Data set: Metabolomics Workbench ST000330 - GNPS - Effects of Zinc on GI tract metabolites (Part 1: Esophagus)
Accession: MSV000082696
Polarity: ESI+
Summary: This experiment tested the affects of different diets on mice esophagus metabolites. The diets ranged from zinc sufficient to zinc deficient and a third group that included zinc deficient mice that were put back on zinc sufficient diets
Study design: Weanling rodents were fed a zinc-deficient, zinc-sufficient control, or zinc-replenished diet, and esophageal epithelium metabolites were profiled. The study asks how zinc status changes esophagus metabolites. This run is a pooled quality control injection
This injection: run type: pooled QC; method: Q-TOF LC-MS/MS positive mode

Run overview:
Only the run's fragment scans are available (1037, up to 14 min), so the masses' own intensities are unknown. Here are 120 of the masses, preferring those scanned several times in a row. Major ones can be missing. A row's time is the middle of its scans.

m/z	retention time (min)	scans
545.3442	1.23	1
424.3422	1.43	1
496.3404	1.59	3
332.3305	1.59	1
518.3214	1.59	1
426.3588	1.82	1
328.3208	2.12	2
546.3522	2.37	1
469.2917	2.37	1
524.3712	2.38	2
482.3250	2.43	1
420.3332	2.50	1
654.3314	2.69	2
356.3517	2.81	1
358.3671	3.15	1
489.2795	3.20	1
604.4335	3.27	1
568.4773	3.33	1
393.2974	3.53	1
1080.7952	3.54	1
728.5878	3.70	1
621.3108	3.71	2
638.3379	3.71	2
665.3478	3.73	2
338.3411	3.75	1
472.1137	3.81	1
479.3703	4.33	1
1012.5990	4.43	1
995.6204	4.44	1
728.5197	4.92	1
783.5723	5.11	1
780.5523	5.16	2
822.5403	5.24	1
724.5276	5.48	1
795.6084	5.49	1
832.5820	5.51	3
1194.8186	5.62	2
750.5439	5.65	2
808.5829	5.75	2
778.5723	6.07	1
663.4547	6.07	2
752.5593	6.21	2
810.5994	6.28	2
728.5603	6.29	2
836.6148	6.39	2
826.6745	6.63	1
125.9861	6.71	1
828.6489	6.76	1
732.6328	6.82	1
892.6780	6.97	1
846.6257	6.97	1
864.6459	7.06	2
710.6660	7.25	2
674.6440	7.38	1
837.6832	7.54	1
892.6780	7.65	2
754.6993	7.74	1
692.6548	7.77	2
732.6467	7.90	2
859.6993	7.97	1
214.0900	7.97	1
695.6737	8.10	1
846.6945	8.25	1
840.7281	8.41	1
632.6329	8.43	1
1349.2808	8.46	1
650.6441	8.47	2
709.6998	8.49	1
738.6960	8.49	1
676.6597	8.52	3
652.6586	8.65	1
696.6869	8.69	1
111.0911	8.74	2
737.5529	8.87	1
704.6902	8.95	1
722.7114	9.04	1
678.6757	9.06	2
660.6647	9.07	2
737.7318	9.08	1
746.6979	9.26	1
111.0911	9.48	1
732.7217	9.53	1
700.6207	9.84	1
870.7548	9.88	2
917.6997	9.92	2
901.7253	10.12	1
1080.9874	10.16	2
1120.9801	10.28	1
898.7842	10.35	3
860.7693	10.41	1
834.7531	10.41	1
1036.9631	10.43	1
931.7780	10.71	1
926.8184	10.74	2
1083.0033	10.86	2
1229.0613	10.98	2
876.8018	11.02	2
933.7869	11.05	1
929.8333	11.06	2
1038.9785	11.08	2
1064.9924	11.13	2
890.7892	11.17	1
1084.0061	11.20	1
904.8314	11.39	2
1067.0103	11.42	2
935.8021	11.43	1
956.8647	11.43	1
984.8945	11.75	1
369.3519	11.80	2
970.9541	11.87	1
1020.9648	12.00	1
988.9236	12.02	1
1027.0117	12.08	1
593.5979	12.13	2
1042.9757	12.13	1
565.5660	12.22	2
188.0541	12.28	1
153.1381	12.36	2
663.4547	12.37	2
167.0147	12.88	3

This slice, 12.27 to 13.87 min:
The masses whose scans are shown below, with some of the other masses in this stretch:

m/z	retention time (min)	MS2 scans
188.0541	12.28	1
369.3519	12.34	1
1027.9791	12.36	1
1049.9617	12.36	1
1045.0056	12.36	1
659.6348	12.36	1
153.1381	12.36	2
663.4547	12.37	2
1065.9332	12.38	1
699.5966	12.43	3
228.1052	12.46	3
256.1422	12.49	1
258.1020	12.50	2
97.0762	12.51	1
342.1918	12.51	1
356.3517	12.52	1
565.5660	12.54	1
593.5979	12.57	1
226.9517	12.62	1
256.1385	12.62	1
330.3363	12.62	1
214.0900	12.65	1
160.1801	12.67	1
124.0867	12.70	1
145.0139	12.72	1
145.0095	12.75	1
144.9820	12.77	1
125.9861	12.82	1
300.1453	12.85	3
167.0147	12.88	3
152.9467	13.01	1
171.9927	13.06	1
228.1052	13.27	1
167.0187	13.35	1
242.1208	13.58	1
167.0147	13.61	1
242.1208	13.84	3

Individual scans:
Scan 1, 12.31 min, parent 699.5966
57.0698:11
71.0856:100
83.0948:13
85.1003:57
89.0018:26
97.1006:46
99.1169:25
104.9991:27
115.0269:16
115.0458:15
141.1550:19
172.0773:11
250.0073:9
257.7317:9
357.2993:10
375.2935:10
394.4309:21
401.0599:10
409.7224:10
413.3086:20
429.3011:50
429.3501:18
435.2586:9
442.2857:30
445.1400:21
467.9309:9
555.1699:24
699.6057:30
Unassigned.

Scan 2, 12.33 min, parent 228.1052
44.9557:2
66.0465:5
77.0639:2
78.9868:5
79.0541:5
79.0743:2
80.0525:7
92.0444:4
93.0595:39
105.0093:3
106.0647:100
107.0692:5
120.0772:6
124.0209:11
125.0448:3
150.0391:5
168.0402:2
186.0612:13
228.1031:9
Tentative composition C11H18NO2S+. This spectrum alone may not be enough to confirm it.
Peak formulas, by exact mass: 228.1031: C11H18NO2S+ (precursor) | 124.0209: C6H6NS+ | 106.0647: C7H8N+ | 79.0541: C6H7+

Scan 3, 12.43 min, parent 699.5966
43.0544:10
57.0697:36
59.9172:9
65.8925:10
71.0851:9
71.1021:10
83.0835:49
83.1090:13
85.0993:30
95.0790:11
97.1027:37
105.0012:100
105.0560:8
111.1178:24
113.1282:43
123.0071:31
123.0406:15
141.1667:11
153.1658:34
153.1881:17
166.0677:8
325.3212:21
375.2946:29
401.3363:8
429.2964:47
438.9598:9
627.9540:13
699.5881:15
Not annotated.

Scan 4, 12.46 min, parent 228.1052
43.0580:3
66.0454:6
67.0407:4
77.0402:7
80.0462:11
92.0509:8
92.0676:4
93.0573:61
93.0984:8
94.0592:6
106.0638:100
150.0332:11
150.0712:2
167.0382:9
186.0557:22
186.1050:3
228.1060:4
Tentative composition C11H18NO2S+. This spectrum alone may not be enough to confirm it.
Peak formulas, by exact mass: 228.1060: C11H18NO2S+ (precursor) | 106.0638: C7H8N+ | 93.0573: C6H7N+•

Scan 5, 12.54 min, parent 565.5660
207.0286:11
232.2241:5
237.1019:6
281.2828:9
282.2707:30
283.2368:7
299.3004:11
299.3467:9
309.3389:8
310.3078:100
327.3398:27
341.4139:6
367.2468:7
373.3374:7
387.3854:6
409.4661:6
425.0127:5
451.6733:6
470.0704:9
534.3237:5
Tentative composition C36H73N2O2+.
Candidates for C36H72N2O2 [M+H]+, with the chance of each: N-[2-(hexadecanoylamino)ethyl]octadecanamide, CCCCCCCCCCCCCCCCCC(=O)NCCNC(=O)CCCCCCCCCCCCCCC 0.34 | N-[4-(hexadecanoylamino)butyl]hexadecanamide, CCCCCCCCCCCCCCCC(=O)NCCCCNC(=O)CCCCCCCCCCCCCCC 0.11 | other 0.55
Peak formulas, by exact mass: 310.3078: C20H40NO+ | 283.2368: C16H31N2O2+ | 281.2828: C19H37O+

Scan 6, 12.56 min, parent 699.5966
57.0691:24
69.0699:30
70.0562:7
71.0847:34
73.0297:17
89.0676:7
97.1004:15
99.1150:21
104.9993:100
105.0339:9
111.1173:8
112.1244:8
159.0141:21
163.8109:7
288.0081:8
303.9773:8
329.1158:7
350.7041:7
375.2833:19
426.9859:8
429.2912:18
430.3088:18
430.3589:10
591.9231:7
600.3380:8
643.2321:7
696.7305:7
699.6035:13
No annotation.

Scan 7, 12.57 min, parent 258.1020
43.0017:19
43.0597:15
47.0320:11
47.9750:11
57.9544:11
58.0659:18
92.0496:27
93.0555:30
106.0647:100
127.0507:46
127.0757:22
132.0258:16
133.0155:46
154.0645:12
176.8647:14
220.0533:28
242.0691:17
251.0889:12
Unknown.

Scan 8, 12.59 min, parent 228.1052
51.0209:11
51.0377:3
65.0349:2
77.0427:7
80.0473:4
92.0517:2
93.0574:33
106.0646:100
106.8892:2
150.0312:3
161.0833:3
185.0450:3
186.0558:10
Tentative composition C11H18NO2S+. This spectrum alone may not be enough to confirm it.
Peak formulas, by exact mass: 106.0646: C7H8N+ | 93.0574: C6H7N+•

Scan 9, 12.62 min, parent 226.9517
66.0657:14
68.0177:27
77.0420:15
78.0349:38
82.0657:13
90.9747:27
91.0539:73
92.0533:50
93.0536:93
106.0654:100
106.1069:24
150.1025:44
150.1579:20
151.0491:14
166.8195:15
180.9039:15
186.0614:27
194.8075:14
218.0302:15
Not annotated.

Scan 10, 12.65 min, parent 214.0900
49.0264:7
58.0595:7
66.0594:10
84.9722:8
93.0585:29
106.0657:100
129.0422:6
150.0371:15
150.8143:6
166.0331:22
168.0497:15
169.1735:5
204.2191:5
Tentative composition C10H16NO2S+. This spectrum alone may not be enough to confirm it.

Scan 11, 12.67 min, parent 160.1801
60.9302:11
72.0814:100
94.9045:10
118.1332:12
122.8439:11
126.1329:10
Losses from the precursor: C3H6 to 118.1332.

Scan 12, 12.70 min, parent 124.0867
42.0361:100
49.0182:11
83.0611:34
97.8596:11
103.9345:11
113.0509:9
Tentative composition C6H10N3+. Much of the strong signal is not assigned to this ion.

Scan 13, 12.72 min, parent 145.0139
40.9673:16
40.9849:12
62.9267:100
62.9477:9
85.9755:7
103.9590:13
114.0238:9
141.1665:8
Reads as inorganic or metal-containing ion.

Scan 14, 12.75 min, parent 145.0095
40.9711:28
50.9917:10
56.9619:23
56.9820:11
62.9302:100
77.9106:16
Reads as inorganic or metal-containing ion.

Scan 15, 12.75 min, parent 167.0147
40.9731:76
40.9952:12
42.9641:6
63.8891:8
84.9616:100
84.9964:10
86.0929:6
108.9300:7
Reads as inorganic or metal-containing ion.

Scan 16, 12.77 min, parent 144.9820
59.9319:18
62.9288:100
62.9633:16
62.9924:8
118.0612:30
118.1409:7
Reads as inorganic or metal-containing ion.

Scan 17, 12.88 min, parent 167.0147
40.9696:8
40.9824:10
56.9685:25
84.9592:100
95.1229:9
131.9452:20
Reads as inorganic or metal-containing ion.

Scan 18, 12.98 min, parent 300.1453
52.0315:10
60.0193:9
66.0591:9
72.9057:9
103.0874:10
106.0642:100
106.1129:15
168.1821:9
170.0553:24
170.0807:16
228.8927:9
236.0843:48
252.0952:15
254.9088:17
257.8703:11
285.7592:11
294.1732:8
No annotation.

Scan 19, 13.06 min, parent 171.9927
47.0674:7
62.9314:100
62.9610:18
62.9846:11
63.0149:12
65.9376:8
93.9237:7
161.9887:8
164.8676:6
Reads as inorganic or metal-containing ion.

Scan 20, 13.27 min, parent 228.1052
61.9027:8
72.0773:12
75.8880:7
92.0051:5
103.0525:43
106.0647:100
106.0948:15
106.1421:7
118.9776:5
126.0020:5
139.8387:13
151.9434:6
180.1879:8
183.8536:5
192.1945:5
Tentative composition C11H18NO2S+.
Peak formulas, by exact mass: 106.0647: C7H8N+

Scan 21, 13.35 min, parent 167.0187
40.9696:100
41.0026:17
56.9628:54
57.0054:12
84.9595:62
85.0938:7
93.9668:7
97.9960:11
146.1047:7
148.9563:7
Reads as inorganic or metal-containing ion.

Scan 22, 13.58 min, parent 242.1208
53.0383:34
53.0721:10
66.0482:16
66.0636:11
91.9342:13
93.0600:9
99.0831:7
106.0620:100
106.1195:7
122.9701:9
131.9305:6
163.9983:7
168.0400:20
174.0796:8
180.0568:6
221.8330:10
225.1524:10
Tentative composition C12H20NO2S+. This scan alone may not settle the call. Much of the strong signal is not assigned to this ion.

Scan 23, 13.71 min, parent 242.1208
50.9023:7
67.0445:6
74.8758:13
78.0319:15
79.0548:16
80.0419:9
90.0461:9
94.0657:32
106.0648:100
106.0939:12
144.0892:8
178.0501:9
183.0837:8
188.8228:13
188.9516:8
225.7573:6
Tentative composition C12H20NO2S+.
Peak formulas, by exact mass: 183.0837: C10H15OS+ | 106.0648: C7H8N+

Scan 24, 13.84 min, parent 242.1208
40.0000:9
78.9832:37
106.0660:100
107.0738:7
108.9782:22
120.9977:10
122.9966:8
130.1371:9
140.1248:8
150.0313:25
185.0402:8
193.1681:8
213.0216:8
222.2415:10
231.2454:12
Tentative composition C12H20NO2S+. This scan alone may not settle the call. Much of the strong signal is not assigned to this ion.

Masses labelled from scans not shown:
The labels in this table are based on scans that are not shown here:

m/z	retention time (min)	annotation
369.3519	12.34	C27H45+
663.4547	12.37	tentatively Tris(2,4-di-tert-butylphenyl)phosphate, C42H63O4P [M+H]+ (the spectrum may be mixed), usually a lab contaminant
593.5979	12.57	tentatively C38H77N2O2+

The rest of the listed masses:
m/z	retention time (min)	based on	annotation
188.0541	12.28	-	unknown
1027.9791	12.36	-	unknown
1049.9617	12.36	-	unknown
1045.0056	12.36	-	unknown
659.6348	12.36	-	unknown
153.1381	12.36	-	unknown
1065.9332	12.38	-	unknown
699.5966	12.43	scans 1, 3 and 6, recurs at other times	unknown (perhaps background, or a peak's tail)
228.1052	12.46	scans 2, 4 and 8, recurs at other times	tentatively C11H18NO2S+ (perhaps background, or a peak's tail)
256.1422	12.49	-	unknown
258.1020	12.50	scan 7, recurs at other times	unknown (perhaps background, or a peak's tail)
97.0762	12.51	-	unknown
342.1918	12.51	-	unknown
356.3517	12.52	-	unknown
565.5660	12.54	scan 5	tentatively C36H73N2O2+
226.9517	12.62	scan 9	unknown
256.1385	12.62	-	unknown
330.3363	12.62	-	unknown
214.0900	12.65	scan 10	tentatively C10H16NO2S+
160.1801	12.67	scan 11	unknown
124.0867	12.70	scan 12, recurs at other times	tentatively C6H10N3+ (the spectrum may be mixed) (perhaps background, or a peak's tail)
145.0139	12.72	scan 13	probably an inorganic or metal-containing ion
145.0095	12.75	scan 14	probably an inorganic or metal-containing ion
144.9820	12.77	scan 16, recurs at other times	probably an inorganic or metal-containing ion (perhaps background, or a peak's tail)
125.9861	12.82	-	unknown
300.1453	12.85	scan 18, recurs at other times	unknown (perhaps background, or a peak's tail)
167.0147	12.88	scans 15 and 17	probably an inorganic or metal-containing ion
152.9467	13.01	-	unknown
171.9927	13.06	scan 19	probably an inorganic or metal-containing ion
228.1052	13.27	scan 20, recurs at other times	tentatively C11H18NO2S+ (perhaps background, or a peak's tail)
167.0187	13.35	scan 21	probably an inorganic or metal-containing ion
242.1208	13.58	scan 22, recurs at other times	tentatively C12H20NO2S+ (the spectrum may be mixed) (perhaps background, or a peak's tail)
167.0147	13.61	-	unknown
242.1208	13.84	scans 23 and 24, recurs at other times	tentatively C12H20NO2S+ (perhaps background, or a peak's tail)